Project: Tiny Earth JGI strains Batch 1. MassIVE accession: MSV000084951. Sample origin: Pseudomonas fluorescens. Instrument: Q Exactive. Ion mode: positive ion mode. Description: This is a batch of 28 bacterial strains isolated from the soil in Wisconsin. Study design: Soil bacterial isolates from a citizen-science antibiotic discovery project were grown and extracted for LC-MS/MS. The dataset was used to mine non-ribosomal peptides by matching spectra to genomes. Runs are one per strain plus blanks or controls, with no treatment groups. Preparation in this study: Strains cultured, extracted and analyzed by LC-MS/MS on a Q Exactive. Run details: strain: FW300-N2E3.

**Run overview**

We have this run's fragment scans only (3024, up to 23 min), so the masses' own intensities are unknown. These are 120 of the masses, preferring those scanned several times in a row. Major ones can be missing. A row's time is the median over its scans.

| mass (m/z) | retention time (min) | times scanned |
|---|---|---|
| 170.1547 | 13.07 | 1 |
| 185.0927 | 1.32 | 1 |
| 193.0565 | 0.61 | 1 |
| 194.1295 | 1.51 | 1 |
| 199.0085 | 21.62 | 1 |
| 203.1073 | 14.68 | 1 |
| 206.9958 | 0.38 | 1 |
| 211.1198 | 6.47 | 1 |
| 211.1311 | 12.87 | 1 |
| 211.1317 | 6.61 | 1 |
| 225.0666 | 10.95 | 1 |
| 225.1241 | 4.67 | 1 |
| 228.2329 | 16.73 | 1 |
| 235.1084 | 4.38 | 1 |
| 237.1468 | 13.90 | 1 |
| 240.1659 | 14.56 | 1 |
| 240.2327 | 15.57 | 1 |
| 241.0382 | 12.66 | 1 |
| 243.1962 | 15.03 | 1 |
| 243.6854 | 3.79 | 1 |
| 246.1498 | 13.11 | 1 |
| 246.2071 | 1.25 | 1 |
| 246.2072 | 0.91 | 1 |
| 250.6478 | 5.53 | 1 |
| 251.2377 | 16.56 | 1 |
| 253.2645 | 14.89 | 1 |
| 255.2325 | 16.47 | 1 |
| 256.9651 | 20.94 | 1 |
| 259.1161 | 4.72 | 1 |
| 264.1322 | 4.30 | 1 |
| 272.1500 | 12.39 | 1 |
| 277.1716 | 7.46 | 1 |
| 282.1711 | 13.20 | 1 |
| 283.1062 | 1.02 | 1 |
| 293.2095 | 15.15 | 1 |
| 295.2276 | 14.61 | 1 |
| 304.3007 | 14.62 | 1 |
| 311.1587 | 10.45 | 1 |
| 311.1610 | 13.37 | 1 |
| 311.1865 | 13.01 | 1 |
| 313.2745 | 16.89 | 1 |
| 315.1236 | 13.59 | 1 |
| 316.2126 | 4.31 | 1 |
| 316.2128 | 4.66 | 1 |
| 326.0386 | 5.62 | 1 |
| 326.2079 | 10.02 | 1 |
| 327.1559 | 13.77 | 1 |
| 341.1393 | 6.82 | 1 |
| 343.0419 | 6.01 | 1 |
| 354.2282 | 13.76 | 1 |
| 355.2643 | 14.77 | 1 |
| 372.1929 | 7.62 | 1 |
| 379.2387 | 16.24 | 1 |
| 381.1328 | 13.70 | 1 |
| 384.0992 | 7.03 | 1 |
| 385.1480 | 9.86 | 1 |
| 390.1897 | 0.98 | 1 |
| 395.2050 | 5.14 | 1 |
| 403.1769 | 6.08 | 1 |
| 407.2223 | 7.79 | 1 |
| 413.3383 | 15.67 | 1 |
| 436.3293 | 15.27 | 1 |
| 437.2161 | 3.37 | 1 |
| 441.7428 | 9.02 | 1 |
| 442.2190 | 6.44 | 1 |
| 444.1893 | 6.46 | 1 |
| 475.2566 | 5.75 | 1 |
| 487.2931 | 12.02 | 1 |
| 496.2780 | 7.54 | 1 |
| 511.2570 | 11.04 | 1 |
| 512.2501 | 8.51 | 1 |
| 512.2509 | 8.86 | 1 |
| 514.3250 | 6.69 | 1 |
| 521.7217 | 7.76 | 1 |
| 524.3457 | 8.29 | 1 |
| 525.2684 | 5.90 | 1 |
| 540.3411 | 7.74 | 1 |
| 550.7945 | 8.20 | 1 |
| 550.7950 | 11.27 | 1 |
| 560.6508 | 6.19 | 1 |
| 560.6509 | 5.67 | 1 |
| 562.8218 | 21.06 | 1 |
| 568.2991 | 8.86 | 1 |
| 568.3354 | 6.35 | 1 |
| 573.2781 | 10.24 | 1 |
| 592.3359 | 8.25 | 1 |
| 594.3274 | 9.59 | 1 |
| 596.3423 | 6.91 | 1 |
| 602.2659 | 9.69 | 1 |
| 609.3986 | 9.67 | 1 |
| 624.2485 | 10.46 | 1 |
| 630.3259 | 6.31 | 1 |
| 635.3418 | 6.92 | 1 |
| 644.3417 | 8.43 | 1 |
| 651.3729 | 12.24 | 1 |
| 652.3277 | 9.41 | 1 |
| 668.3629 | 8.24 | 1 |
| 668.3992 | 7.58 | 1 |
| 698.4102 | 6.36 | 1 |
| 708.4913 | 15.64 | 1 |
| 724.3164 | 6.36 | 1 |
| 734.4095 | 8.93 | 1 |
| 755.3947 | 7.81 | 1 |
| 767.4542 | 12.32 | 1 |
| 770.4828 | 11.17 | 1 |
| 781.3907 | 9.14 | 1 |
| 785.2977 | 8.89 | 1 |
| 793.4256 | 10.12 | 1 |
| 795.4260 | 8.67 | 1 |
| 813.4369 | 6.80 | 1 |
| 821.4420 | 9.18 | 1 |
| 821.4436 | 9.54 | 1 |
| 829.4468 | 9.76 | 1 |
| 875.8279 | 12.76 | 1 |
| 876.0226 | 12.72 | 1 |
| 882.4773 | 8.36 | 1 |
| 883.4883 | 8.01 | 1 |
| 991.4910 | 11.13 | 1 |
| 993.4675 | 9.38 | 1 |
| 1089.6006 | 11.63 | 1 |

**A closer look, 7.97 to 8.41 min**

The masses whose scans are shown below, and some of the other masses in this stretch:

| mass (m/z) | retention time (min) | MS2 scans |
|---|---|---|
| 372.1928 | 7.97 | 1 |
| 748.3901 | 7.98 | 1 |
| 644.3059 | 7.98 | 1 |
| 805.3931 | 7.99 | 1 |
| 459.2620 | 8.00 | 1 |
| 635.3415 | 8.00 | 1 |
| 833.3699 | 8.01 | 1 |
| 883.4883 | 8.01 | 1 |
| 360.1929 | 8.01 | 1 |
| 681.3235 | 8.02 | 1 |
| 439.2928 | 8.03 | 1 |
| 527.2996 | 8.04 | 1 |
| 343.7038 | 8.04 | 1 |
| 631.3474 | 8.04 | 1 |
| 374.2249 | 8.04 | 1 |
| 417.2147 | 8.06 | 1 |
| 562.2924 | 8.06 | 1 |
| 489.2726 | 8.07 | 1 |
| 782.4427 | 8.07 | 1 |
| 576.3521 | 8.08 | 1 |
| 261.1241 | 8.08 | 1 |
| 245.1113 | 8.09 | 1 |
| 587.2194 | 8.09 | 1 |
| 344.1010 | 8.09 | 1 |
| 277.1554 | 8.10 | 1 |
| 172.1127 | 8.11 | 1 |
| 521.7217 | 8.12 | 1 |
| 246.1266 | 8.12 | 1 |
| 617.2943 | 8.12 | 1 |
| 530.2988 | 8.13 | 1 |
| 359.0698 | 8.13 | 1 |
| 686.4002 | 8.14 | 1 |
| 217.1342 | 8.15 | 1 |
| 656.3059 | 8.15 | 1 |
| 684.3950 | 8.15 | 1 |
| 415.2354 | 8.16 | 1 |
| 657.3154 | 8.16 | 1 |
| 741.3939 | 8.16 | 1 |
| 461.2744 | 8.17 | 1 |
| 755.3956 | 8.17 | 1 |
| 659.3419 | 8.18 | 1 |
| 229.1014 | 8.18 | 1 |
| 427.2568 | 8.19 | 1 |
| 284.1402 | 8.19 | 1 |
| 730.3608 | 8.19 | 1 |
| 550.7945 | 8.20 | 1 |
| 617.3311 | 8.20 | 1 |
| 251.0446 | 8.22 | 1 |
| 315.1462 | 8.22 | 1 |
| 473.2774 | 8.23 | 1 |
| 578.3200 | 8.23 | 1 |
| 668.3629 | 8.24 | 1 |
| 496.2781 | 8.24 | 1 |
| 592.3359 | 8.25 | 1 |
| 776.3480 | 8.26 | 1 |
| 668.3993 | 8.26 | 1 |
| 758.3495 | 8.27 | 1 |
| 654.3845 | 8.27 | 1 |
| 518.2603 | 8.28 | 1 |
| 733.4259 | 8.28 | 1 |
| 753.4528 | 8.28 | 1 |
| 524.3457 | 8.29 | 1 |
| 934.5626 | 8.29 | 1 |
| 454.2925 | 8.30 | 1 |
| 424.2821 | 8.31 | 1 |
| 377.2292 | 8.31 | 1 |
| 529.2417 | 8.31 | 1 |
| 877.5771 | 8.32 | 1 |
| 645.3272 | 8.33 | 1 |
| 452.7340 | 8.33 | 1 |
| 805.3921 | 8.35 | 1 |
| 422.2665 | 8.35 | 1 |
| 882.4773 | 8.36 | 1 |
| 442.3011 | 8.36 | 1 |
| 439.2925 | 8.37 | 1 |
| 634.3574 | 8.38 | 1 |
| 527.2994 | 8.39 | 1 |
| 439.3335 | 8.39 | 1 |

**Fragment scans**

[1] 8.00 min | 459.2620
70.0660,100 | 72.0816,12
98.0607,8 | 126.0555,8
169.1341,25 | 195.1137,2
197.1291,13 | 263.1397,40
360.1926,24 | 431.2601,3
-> Likely formula C24H34N4O5 ([M+H]+, ion C24H35N4O5+). Class: Polypeptides.
Candidates for C24H34N4O5 [M+H]+, with the chance of each:
- 22% CC(C)C(N)C(=O)N1CCCC1C(=O)N1CCCC1C(=O)NC(Cc1ccccc1)C(=O)O (in silico)
- 78% something else
Peak assignments:
- 360.1926 C19H26N3O4+ (C5H9NO lost)
- 263.1397 C14H19N2O3+
- 197.1291 C10H17N2O2+
- 169.1341 C9H17N2O+
- 126.0555 C6H8NO2+
- 98.0607 C5H8NO+
- 72.0816 C4H10N+
- 70.0660 C4H8N+

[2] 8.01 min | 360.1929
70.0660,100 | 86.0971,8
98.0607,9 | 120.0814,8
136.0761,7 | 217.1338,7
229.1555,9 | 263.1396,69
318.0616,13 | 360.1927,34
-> Ion formula C19H26N3O4+; adduct and structure open. Class: Polypeptides. May be an in-source fragment.
Peak assignments:
- 360.1927 precursor
- 263.1396 C14H19N2O3+ (C5H7NO lost)
- 229.1555 C11H21N2O3+
- 217.1338 C13H17N2O+
- 136.0761 C8H10NO+
- 120.0814 C8H10N+
- 98.0607 C5H8NO+
- 86.0971 C5H12N+
- 70.0660 C4H8N+

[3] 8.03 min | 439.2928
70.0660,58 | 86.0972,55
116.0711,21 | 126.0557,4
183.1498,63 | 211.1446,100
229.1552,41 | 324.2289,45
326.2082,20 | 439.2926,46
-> Likely formula C22H38N4O5 ([M+H]+, ion C22H39N4O5+). Class: Polypeptides.
Candidates for C22H38N4O5 [M+H]+, with the chance of each:
- 7% CC(C)CC(N)C(=O)N1CCCC1C(=O)NC(CC(C)C)C(=O)N1CCCC1C(=O)O (in silico)
- 4% CCC(C)C(N)C(=O)N1CCCC1C(=O)NC(CC(C)C)C(=O)N1CCCC1C(=O)O (in silico)
- 3% CCC(C)C(NC(=O)C1CCCN1C(=O)C(N)CC(C)C)C(=O)N1CCCC1C(=O)O (in silico)
- 86% something else
Peak assignments:
- 439.2926 precursor
- 326.2082 C16H28N3O4+
- 324.2289 C17H30N3O3+
- 229.1552 C11H21N2O3+
- 211.1446 C11H19N2O2+
- 183.1498 C10H19N2O+
- 116.0711 C5H10NO2+
- 86.0972 C5H12N+
- 70.0660 C4H8N+

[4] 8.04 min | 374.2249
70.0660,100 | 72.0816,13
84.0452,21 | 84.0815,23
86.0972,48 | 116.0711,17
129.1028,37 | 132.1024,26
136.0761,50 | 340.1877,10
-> Small ions: 136.0761 C8H10NO+, 132.1024 C6H14NO2+, 129.1028 C6H13N2O+, 116.0711 C5H10NO2+, 86.0972 C5H12N+, 84.0815 C5H10N+, 84.0452 C4H6NO+, 72.0816 C4H10N+. Often a marker: 136.0761 (tyrosine immonium), 86.0972 (leucine or isoleucine immonium), 84.0815 (lysine or pipecolate immonium); isomers are possible.

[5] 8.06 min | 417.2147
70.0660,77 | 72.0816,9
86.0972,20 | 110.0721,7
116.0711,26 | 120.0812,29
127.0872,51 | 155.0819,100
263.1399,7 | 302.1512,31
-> Likely formula C21H28N4O5 ([M+H]+, ion C21H29N4O5+). Class: Polypeptides.
Candidates for C21H28N4O5 [M+H]+, with the chance of each:
- 21% NCC(=O)N1CCCC1C(=O)NC(Cc1ccccc1)C(=O)N1CCCC1C(=O)O (in silico)
- 79% something else
Peak assignments:
- 302.1512 C16H20N3O3+
- 263.1399 C14H19N2O3+
- 155.0819 C7H11N2O2+
- 127.0872 C6H11N2O+
- 120.0812 C8H10N+
- 116.0711 C5H10NO2+
- 110.0721 C5H8N3+
- 86.0972 C5H12N+
- 72.0816 C4H10N+
- 70.0660 C4H8N+

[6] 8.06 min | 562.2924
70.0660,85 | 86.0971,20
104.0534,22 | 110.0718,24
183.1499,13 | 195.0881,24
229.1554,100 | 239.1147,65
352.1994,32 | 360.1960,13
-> Likely formula C24H43N5O8S ([M+H]+, ion C24H44N5O8S+).
Peak assignments:
- 360.1960 C16H30N3O4S+
- 352.1994 C16H26N5O4+
- 239.1147 C10H15N4O3+
- 229.1554 C11H21N2O3+
- 183.1499 C10H19N2O+
- 110.0718 C5H8N3+
- 104.0534 C4H10NS+
- 86.0971 C5H12N+
- 70.0660 C4H8N+

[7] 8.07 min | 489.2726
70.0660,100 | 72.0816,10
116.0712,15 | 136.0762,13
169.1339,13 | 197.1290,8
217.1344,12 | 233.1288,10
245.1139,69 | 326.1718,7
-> Ion formula probably C25H37N4O6+. This spectrum alone may not be enough to confirm it.
Candidates for C25H36N4O6 [M+H]+, with the chance of each:
- 20% CC(C)CC(N)C(=O)N1CCCC1C(=O)NC(Cc1ccc(O)cc1)C(=O)N1CCCC1C(=O)O
- 3% CCC(C)C(N)C(=O)N1CCCC1C(=O)NC(Cc1ccc(O)cc1)C(=O)N1CCCC1C(=O)O (in silico)
- 77% something else
Peak assignments:
- 326.1718 C15H24N3O5+
- 245.1139 C10H17N2O5+
- 233.1288 C13H17N2O2+
- 217.1344 C13H17N2O+
- 197.1290 C10H17N2O2+
- 169.1339 C9H17N2O+
- 136.0762 C8H10NO+
- 116.0712 C5H10NO2+
- 72.0816 C4H10N+
- 70.0660 C4H8N+

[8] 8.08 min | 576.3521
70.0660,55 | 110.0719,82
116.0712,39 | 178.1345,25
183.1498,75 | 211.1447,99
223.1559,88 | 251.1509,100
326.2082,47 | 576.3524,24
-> Likely formula C28H45N7O6 ([M+H]+, ion C28H46N7O6+).
Peak assignments:
- 576.3524 precursor
- 326.2082 C16H28N3O4+
- 223.1559 C11H19N4O+
- 211.1447 C11H19N2O2+
- 183.1498 C10H19N2O+
- 178.1345 C10H16N3+
- 116.0712 C5H10NO2+
- 110.0719 C5H8N3+
- 70.0660 C4H8N+

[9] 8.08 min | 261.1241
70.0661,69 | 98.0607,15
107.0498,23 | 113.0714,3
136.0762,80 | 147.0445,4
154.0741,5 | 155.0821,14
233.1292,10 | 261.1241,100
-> [M+H]+, C14H16N2O3, O=C1C(Cc2ccc(O)cc2)N=C(O)C2CCCN12, cyclo(tyrosyl-prolyl) [level 2]. Belongs to Carboxylic acids and derivatives.
Peak assignments:
- 261.1241 precursor
- 233.1292 C13H17N2O2+ (CO lost)
- 155.0821 C7H11N2O2+ (piece *C1N=C(O)C2CCCN2C1=O)
- 147.0445 C9H7O2+
- 136.0762 C8H10NO+ tyrosine immonium
- 113.0714 C5H9N2O+
- 107.0498 C7H7O+ hydroxybenzyl
- 98.0607 C5H8NO+
- 70.0661 C4H8N+ pyrrolinium (proline/pyrrolidine immonium)

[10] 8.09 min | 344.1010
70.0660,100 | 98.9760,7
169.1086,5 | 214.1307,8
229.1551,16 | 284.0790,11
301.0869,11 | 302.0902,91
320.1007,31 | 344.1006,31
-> Mass differences fit C2H2O to 302.0902, C2H4O2 to 284.0790. Small ions: 169.1086 C7H13N4O+.

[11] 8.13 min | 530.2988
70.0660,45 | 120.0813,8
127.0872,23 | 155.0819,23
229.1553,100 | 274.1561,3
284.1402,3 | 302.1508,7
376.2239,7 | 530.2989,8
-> Likely formula C27H39N5O6 ([M+H]+, ion C27H40N5O6+). Class: Polypeptides.
Candidates for C27H39N5O6 [M+H]+, with the chance of each:
- 49% CCC(C)C(NC(=O)C1CCCN1C(=O)C(Cc1ccccc1)NC(=O)C1CCCN1C(=O)CN)C(=O)O
- 21% CC(C)CC(NC(=O)C1CCCN1C(=O)C(Cc1ccccc1)NC(=O)C1CCCN1C(=O)CN)C(=O)O
- 30% something else
Peak assignments:
- 530.2989 precursor
- 376.2239 C20H30N3O4+
- 302.1508 C16H20N3O3+
- 229.1553 C11H21N2O3+
- 155.0819 C7H11N2O2+
- 127.0872 C6H11N2O+
- 120.0813 C8H10N+
- 70.0660 C4H8N+

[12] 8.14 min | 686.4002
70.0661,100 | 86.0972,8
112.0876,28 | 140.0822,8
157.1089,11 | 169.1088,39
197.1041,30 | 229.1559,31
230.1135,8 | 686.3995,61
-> [M+H]+ of C33H51N9O7; a weak lead is CCC(C)C(NC(=O)C1CCCN1C(=O)C(Cc1ccccc1)NC(=O)C1CCCN1C(=O)CNC(=O)C(N)CCCNC(=N)N)C(=O)O or something close to it. Class: Polypeptides.
Peak assignments:
- 686.3995 precursor
- 229.1559 C11H21N2O3+
- 197.1041 C8H13N4O2+
- 169.1088 C7H13N4O+
- 157.1089 C6H13N4O+
- 140.0822 C6H10N3O+
- 112.0876 C5H10N3+
- 86.0972 C5H12N+
- 70.0661 C4H8N+

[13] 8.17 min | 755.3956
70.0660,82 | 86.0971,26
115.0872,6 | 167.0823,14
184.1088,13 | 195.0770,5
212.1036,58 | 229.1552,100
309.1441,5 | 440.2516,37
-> Likely formula C33H54N8O12 ([M+H]+, ion C33H55N8O12+). Class: Peptidomimetics.
Candidates for C33H54N8O12 [M+H]+, with the chance of each:
- 10% CCC(C)C(NC(=O)C1CCCN1C(=O)C(CC(N)=O)NC(=O)C1CCCN1C(=O)C(NC(=O)C(CC(=O)O)NC(=O)C(N)CO)C(C)CC)C(=O)O (in silico)
- 90% something else
Peak assignments:
- 229.1552 C11H21N2O3+
- 212.1036 C9H14N3O3+
- 195.0770 C9H11N2O3+
- 184.1088 C8H14N3O2+
- 167.0823 C8H11N2O2+
- 115.0872 C5H11N2O+
- 86.0971 C5H12N+
- 70.0660 C4H8N+

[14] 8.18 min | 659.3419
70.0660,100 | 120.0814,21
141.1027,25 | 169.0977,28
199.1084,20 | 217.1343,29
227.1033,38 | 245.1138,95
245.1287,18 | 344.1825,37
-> Likely formula C32H46N6O9 ([M+H]+, ion C32H47N6O9+). Class: Carboxylic acids and derivatives.
Candidates for C32H46N6O9 [M+H]+, with the chance of each:
- 24% CC(N)C(=O)N1CCCC1C(=O)NC(Cc1ccccc1)C(=O)N1CCCC1C(=O)NC(CCC(=O)O)C(=O)NC(C(=O)O)C(C)C (in silico)
- 76% something else
Peak assignments:
- 344.1825 C15H26N3O6+
- 245.1287 C14H17N2O2+
- 245.1138 C10H17N2O5+
- 227.1033 C10H15N2O4+
- 217.1343 C13H17N2O+
- 199.1084 C9H15N2O3+
- 169.0977 C8H13N2O2+
- 141.1027 C7H13N2O+
- 120.0814 C8H10N+
- 70.0660 C4H8N+

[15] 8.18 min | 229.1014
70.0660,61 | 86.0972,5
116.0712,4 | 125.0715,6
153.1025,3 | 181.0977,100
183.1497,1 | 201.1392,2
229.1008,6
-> Likely formula C10H16N2O2S ([M+H]+, ion C10H17N2O2S+). Class: Carboxylic acids and derivatives.
Candidates for C10H16N2O2S [M+H]+, with the chance of each:
- 49% cyclo(methionylpropyl), CSCCC1NC(=O)C2CCCN2C1=O
- 51% something else
Peak assignments:
- 229.1008 precursor
- 181.0977 C9H13N2O2+ (CH4S lost)
- 125.0715 C6H9N2O+
- 116.0712 C5H10NO2+
- 86.0972 C5H12N+
- 70.0660 C4H8N+

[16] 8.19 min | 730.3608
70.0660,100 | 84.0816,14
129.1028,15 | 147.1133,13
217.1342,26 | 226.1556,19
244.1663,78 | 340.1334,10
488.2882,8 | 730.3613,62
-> Likely formula C35H51N7O8S ([M+H]+, ion C35H52N7O8S+). Class: Carboxylic acids and derivatives.
Peak assignments:
- 730.3613 precursor
- 340.1334 C15H22N3O4S+
- 244.1663 C11H22N3O3+
- 226.1556 C11H20N3O2+
- 217.1342 C13H17N2O+
- 147.1133 C6H15N2O2+
- 129.1028 C6H13N2O+
- 84.0816 C5H10N+
- 70.0660 C4H8N+

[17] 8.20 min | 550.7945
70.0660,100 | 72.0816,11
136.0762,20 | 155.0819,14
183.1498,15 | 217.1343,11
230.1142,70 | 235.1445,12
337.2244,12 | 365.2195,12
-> Small ions: 155.0819 C7H11N2O2+, 136.0762 C8H10NO+. Often a marker: 136.0762 (tyrosine immonium); isomers are possible.

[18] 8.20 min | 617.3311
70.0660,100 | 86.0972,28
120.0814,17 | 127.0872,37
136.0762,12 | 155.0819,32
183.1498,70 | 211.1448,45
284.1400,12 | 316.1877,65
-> Likely formula C30H44N6O8 ([M+H]+, ion C30H45N6O8+). Class: Polypeptides.
Candidates for C30H44N6O8 [M+H]+, with the chance of each:
- 9% CC(C)CC(NC(=O)C1CCCN1C(=O)C(Cc1ccccc1)NC(=O)C1CCCN1C(=O)CN)C(=O)NC(CO)C(=O)O (in silico)
- 4% CCC(C)C(NC(=O)C1CCCN1C(=O)C(Cc1ccccc1)NC(=O)C1CCCN1C(=O)CN)C(=O)NC(CO)C(=O)O (in silico)
- 87% something else
Peak assignments:
- 316.1877 C14H26N3O5+
- 284.1400 C16H18N3O2+
- 211.1448 C11H19N2O2+
- 183.1498 C10H19N2O+
- 155.0819 C7H11N2O2+
- 136.0762 C8H10NO+
- 127.0872 C6H11N2O+
- 120.0814 C8H10N+
- 86.0972 C5H12N+
- 70.0660 C4H8N+

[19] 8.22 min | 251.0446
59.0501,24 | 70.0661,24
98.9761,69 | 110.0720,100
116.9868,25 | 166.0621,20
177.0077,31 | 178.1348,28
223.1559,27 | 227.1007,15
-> Small ions: 110.0720 C5H8N3+. Often a marker: 110.0720 (histidine immonium); isomers are possible.

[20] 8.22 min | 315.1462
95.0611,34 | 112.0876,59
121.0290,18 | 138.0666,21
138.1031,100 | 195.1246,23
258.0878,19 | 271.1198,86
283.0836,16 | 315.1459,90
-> Likely formula C16H18N4O3 ([M+H]+, ion C16H19N4O3+).
Candidates, with the chance of each:
- 41% CC1OC(c2ccccc2O)=NC1C(=O)NCCc1c[nH]cn1 as [M+H]+
- 30% CC(O)C(NC(=O)c1ccccc1O)C(=O)NCCc1cnc[nH]1 as [M+H-H2O]+
- 29% something else
Peak assignments:
- 315.1459 precursor
- 271.1198 C14H15N4O2+ (C2H4O lost)
- 258.0878 C13H12N3O3+ (C3H7N lost)
- 195.1246 C9H15N4O+
- 138.1031 C7H12N3+
- 138.0666 C6H8N3O+
- 121.0290 C7H5O2+
- 112.0876 C5H10N3+
- 95.0611 C5H7N2+

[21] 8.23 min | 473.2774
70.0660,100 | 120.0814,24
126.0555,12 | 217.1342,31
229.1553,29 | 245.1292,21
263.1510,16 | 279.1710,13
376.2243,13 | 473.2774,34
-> Likely formula C25H36N4O5 ([M+H]+, ion C25H37N4O5+).
Candidates for C25H36N4O5 [M+H]+, with the chance of each:
- 16% CC(C)CC(NC(=O)C(Cc1ccccc1)NC(=O)C1CCCN1C(=O)C1CCCN1)C(=O)O (in silico)
- 7% CCC(C)C(NC(=O)C(Cc1ccccc1)NC(=O)C1CCCN1C(=O)C1CCCN1)C(=O)O (in silico)
- 77% something else
Peak assignments:
- 473.2774 precursor
- 376.2243 C20H30N3O4+ (C5H7NO lost)
- 279.1710 C15H23N2O3+
- 263.1510 C13H19N4O2+
- 245.1292 C14H17N2O2+
- 229.1553 C11H21N2O3+
- 217.1342 C13H17N2O+
- 126.0555 C6H8NO2+
- 120.0814 C8H10N+
- 70.0660 C4H8N+

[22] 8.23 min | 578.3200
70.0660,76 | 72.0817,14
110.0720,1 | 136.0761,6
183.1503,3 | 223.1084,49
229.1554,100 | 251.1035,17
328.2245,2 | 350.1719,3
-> Ion formula C28H44N5O8+; adduct and structure open. This ion alone may not settle the call.
Peak assignments:
- 251.1035 C12H15N2O4+
- 229.1554 C11H21N2O3+
- 223.1084 C11H15N2O3+
- 136.0761 C8H10NO+
- 72.0817 C4H10N+
- 70.0660 C4H8N+

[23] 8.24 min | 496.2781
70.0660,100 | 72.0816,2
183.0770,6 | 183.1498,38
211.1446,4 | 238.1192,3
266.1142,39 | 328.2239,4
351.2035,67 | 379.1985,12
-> Likely formula C23H37N5O7 ([M+H]+, ion C23H38N5O7+). Class: Polypeptides.
Candidates for C23H37N5O7 [M+H]+, with the chance of each:
- 8% CCC(C)C(NC(=O)C1CCCN1C(=O)CNC(=O)C1CCC(=O)N1)C(=O)NC(C(=O)O)C(C)C (in silico)
- 6% CC(C)CC(NC(=O)C1CCCN1C(=O)CNC(=O)C1CCC(=O)N1)C(=O)NC(C(=O)O)C(C)C (in silico)
- 86% something else
Peak assignments:
- 379.1985 C18H27N4O5+
- 351.2035 C17H27N4O4+
- 266.1142 C12H16N3O4+
- 183.1498 C10H19N2O+
- 183.0770 C8H11N2O3+
- 70.0660 C4H8N+

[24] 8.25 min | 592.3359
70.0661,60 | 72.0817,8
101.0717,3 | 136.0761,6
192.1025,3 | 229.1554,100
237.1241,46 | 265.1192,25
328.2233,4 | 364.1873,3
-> Likely formula C29H45N5O8 ([M+H]+, ion C29H46N5O8+).
Peak assignments:
- 265.1192 C13H17N2O4+
- 237.1241 C12H17N2O3+
- 229.1554 C11H21N2O3+
- 136.0761 C8H10NO+
- 72.0817 C4H10N+
- 70.0661 C4H8N+

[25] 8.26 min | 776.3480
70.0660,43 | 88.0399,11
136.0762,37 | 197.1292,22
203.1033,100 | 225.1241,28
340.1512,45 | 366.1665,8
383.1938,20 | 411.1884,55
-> Likely formula C35H49N7O13 ([M+H]+, ion C35H50N7O13+). Class: Polypeptides.
Candidates for C35H49N7O13 [M+H]+, with the chance of each:
- 10% CC(C)CC(NC(=O)C1CCC(=O)N1)C(=O)NC(CC(=O)O)C(=O)NC(C)C(=O)NC(Cc1ccc(O)cc1)C(=O)N1CCCC1C(=O)NC(CO)C(=O)O (in silico)
- 90% something else
Peak assignments:
- 366.1665 C17H24N3O6+
- 340.1512 C15H22N3O6+
- 225.1241 C11H17N2O3+
- 203.1033 C8H15N2O4+
- 197.1292 C10H17N2O2+
- 136.0762 C8H10NO+
- 88.0399 C3H6NO2+
- 70.0660 C4H8N+

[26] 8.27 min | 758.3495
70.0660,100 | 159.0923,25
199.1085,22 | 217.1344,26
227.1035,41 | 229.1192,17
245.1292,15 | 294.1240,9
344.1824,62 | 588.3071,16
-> Likely formula C34H47N9O11 ([M+H]+, ion C34H48N9O11+). Class: Polypeptides.
Peak assignments:
- 344.1824 C15H26N3O6+
- 245.1292 C14H17N2O2+
- 229.1192 C10H17N2O4+
- 227.1035 C10H15N2O4+
- 217.1344 C13H17N2O+
- 199.1085 C9H15N2O3+
- 159.0923 C10H11N2+
- 70.0660 C4H8N+

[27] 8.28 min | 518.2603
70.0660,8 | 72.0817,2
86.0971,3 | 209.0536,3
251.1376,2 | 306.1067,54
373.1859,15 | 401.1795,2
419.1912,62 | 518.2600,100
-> Comes out with scan 23, and together they fit one molecule, C23H37N5O7, as [M+H]+ there and [M+Na]+ here. That would make the ion C23H37N5NaO7+.
Candidates for C23H37N5O7 [M+Na]+, with the chance of each:
- 15% CCC(C)C(NC(=O)C1CCCN1C(=O)CNC(=O)C1CCC(=O)N1)C(=O)NC(C(=O)O)C(C)C (in silico)
- 7% CC(C)CC(NC(=O)C1CCCN1C(=O)CNC(=O)C1CCC(=O)N1)C(=O)NC(C(=O)O)C(C)C (in silico)
- 78% something else
Peak assignments:
- 518.2600 precursor
- 419.1912 C18H28N4NaO6+ (C5H9NO lost)
- 373.1859 C17H26N4NaO4+
- 306.1067 C12H17N3NaO5+
- 209.0536 C7H10N2NaO4+
- 86.0971 C5H12N+
- 70.0660 C4H8N+

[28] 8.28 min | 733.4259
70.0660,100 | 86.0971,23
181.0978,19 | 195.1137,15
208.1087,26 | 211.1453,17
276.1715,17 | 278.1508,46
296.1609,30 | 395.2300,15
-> Likely formula C35H56N8O9 ([M+H]+, ion C35H57N8O9+). Class: Carboxylic acids and derivatives.
Peak assignments:
- 296.1609 C14H22N3O4+
- 278.1508 C14H20N3O3+
- 276.1715 C15H22N3O2+
- 211.1453 C11H19N2O2+
- 208.1087 C10H14N3O2+
- 195.1137 C10H15N2O2+
- 181.0978 C9H13N2O2+
- 86.0971 C5H12N+
- 70.0660 C4H8N+

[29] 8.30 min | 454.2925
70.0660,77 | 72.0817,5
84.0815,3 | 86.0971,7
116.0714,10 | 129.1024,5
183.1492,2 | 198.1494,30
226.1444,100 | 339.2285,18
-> Likely formula C23H39N3O6 ([M+H]+, ion C23H40N3O6+).
Peak assignments:
- 339.2285 C18H31N2O4+
- 226.1444 C12H20NO3+
- 198.1494 C11H20NO2+
- 129.1024 C6H13N2O+
- 116.0714 C5H10NO2+
- 86.0971 C5H12N+
- 72.0817 C4H10N+
- 70.0660 C4H8N+

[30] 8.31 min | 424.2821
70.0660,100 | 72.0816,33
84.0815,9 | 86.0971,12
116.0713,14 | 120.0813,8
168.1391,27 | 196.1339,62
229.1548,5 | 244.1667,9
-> Likely formula C22H37N3O5 ([M+H]+, ion C22H38N3O5+).
Peak assignments:
- 244.1667 C11H22N3O3+
- 229.1548 C11H21N2O3+
- 196.1339 C11H18NO2+
- 168.1391 C10H18NO+
- 120.0813 C8H10N+
- 116.0713 C5H10NO2+
- 86.0971 C5H12N+
- 84.0815 C5H10N+
- 72.0816 C4H10N+
- 70.0660 C4H8N+

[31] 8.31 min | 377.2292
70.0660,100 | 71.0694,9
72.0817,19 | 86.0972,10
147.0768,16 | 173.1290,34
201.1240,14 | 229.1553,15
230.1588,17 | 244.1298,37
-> Small ions: 173.1290 C8H17N2O2+, 147.0768 C5H11N2O3+, 86.0972 C5H12N+.

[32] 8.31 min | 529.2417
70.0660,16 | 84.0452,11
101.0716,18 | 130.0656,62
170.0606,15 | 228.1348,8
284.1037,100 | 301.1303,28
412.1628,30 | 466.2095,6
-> Likely formula C25H32N6O7 ([M+H]+, ion C25H33N6O7+).
Peak assignments:
- 466.2095 C24H28N5O5+ (CH5NO2 lost)
- 412.1628 C20H22N5O5+
- 284.1037 C15H14N3O3+
- 228.1348 C10H18N3O3+
- 170.0606 C11H8NO+
- 130.0656 C9H8N+
- 101.0716 C4H9N2O+
- 84.0452 C4H6NO+
- 70.0660 C4H8N+

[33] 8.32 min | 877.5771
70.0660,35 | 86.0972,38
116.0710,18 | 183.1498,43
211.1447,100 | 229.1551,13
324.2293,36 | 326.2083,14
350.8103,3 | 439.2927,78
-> Ion formula C44H77N8O10+; adduct and structure open. Class: Polypeptides.
Peak assignments:
- 326.2083 C16H28N3O4+
- 324.2293 C17H30N3O3+
- 229.1551 C11H21N2O3+
- 211.1447 C11H19N2O2+
- 183.1498 C10H19N2O+
- 116.0710 C5H10NO2+
- 86.0972 C5H12N+
- 70.0660 C4H8N+

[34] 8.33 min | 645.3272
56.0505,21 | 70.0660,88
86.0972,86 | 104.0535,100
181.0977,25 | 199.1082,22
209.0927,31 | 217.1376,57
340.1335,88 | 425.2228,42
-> Likely formula C28H48N6O9S ([M+H]+, ion C28H49N6O9S+).
Peak assignments:
- 217.1376 C10H21N2OS+
- 209.0927 C10H13N2O3+
- 199.1082 C9H15N2O3+
- 181.0977 C9H13N2O2+
- 104.0535 C4H10NS+
- 86.0972 C5H12N+
- 70.0660 C4H8N+
- 56.0505 C3H6N+

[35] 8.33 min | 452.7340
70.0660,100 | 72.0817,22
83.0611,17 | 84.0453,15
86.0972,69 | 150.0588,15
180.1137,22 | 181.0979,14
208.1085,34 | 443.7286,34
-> Small ions: 86.0972 C5H12N+, 83.0611 C4H7N2+. Often a marker: 86.0972 (leucine or isoleucine immonium); isomers are possible.

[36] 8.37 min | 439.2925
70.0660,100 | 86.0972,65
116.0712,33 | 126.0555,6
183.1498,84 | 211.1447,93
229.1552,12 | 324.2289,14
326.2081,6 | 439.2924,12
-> Likely formula C22H38N4O5 ([M+H]+, ion C22H39N4O5+). Class: Polypeptides.
Candidates for C22H38N4O5 [M+H]+, with the chance of each:
- 7% CC(C)CC(N)C(=O)N1CCCC1C(=O)NC(CC(C)C)C(=O)N1CCCC1C(=O)O (in silico)
- 4% CCC(C)C(N)C(=O)N1CCCC1C(=O)NC(CC(C)C)C(=O)N1CCCC1C(=O)O (in silico)
- 3% CCC(C)C(NC(=O)C1CCCN1C(=O)C(N)CC(C)C)C(=O)N1CCCC1C(=O)O (in silico)
- 86% something else
Peak assignments:
- 439.2924 precursor
- 326.2081 C16H28N3O4+
- 324.2289 C17H30N3O3+
- 229.1552 C11H21N2O3+
- 211.1447 C11H19N2O2+
- 183.1498 C10H19N2O+
- 126.0555 C6H8NO2+
- 116.0712 C5H10NO2+
- 86.0972 C5H12N+
- 70.0660 C4H8N+

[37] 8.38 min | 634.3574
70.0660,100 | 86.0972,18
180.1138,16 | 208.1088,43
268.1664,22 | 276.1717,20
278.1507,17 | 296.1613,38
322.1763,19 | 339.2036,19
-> Likely formula C30H47N7O8 ([M+H]+, ion C30H48N7O8+). Class: Carboxylic acids and derivatives.
Peak assignments:
- 322.1763 C14H22N6O3+•
- 296.1613 C14H22N3O4+
- 278.1507 C14H20N3O3+
- 276.1717 C15H22N3O2+
- 268.1664 C13H22N3O3+
- 208.1088 C10H14N3O2+
- 180.1138 C9H14N3O+
- 86.0972 C5H12N+
- 70.0660 C4H8N+

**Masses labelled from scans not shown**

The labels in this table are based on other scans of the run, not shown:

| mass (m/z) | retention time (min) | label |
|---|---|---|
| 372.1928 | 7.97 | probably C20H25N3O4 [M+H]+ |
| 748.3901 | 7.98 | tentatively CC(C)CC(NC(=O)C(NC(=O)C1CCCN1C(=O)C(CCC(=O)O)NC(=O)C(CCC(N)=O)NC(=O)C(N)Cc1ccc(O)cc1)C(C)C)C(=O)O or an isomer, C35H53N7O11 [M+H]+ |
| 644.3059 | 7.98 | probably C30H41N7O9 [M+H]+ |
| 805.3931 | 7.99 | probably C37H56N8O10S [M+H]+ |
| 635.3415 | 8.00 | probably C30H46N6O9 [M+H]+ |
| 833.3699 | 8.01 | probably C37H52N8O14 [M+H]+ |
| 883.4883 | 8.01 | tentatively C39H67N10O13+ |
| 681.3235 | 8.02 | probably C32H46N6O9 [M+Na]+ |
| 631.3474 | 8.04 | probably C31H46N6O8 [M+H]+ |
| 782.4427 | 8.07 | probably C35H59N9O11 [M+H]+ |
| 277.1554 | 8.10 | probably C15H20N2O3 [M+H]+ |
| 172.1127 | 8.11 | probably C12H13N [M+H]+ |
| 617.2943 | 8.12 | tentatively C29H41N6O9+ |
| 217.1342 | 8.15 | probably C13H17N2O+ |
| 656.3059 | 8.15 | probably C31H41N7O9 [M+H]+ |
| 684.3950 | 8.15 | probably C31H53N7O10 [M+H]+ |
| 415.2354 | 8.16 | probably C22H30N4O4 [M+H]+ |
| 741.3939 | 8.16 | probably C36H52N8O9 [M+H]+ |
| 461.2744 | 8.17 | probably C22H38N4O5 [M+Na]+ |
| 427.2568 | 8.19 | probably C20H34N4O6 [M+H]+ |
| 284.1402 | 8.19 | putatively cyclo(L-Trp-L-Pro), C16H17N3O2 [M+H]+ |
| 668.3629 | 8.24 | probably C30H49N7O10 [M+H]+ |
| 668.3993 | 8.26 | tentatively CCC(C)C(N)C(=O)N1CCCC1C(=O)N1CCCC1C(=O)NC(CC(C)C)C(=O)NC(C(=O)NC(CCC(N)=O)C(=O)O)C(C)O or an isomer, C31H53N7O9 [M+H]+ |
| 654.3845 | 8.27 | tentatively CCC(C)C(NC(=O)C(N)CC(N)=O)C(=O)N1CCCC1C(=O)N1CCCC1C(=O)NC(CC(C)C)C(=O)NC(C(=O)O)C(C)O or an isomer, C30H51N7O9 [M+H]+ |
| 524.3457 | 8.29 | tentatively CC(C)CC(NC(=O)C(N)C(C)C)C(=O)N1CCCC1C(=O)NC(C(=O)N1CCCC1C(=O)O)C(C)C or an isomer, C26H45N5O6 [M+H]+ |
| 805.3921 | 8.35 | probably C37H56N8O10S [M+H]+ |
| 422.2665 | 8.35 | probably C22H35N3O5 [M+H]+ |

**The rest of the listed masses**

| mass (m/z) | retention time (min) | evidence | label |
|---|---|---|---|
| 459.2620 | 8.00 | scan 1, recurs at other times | probably C24H34N4O5 [M+H]+ (perhaps background, or a peak's tail) |
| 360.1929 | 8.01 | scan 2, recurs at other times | C19H26N3O4+ (perhaps background, or a peak's tail) |
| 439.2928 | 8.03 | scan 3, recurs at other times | probably C22H38N4O5 [M+H]+ (perhaps background, or a peak's tail) |
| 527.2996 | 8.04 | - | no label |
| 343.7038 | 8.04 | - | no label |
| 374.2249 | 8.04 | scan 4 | no label |
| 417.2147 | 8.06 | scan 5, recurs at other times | probably C21H28N4O5 [M+H]+ (perhaps background, or a peak's tail) |
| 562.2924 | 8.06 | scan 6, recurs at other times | probably C24H43N5O8S [M+H]+ (perhaps background, or a peak's tail) |
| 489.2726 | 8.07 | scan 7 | tentatively C25H37N4O6+ |
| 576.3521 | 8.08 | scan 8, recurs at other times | probably C28H45N7O6 [M+H]+ (perhaps background, or a peak's tail) |
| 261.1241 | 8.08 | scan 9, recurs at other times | putatively cyclo(tyrosyl-prolyl), C14H16N2O3 [M+H]+ (perhaps background, or a peak's tail) |
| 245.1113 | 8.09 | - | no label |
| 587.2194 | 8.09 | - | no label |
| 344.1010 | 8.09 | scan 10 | no label |
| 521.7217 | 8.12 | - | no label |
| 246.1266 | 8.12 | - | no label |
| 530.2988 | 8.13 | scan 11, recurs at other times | probably C27H39N5O6 [M+H]+ (perhaps background, or a peak's tail) |
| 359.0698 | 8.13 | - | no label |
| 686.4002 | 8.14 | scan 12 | tentatively CCC(C)C(NC(=O)C1CCCN1C(=O)C(Cc1ccccc1)NC(=O)C1CCCN1C(=O)CNC(=O)C(N)CCCNC(=N)N)C(=O)O or an isomer, C33H51N9O7 [M+H]+ |
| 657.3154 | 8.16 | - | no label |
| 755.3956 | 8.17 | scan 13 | probably C33H54N8O12 [M+H]+ |
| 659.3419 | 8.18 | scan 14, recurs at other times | probably C32H46N6O9 [M+H]+ (perhaps background, or a peak's tail) |
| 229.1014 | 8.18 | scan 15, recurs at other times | probably C10H16N2O2S [M+H]+ (perhaps background, or a peak's tail) |
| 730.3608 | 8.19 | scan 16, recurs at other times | probably C35H51N7O8S [M+H]+ (perhaps background, or a peak's tail) |
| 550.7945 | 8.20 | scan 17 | no label |
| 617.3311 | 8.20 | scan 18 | probably C30H44N6O8 [M+H]+ |
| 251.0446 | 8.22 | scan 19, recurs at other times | no label (perhaps background, or a peak's tail) |
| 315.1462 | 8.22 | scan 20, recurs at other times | probably C16H18N4O3 [M+H]+ (perhaps background, or a peak's tail) |
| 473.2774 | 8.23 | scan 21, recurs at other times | probably C25H36N4O5 [M+H]+ (perhaps background, or a peak's tail) |
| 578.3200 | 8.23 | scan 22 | probably C28H44N5O8+ |
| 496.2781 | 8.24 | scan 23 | probably C23H37N5O7 [M+H]+ |
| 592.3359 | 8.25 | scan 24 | probably C29H45N5O8 [M+H]+ |
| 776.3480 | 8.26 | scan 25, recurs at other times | probably C35H49N7O13 [M+H]+ (perhaps background, or a peak's tail) |
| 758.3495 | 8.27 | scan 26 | probably C34H47N9O11 [M+H]+ |
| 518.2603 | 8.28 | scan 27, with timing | probably [M+Na]+ of the molecule that gives 496.2781 (C23H37N5O7) |
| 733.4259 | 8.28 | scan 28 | probably C35H56N8O9 [M+H]+ |
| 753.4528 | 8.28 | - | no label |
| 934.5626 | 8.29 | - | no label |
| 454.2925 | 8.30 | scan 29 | probably C23H39N3O6 [M+H]+ |
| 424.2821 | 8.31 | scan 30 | probably C22H37N3O5 [M+H]+ |
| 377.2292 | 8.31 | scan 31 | no label |
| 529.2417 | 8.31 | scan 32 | probably C25H32N6O7 [M+H]+ |
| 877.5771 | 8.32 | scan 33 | C44H77N8O10+ |
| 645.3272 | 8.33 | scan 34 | probably C28H48N6O9S [M+H]+ |
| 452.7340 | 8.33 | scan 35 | no label |
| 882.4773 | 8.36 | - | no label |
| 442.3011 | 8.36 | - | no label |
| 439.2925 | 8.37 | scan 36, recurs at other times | probably C22H38N4O5 [M+H]+ (perhaps background, or a peak's tail) |
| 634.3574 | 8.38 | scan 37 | probably C30H47N7O8 [M+H]+ |
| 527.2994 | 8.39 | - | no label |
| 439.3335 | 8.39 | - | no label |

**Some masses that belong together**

- At 8.24 min, 2 masses probably come from one molecule, C23H37N5O7: 496.2781 [M+H]+ and 518.2603 [M+Na]+.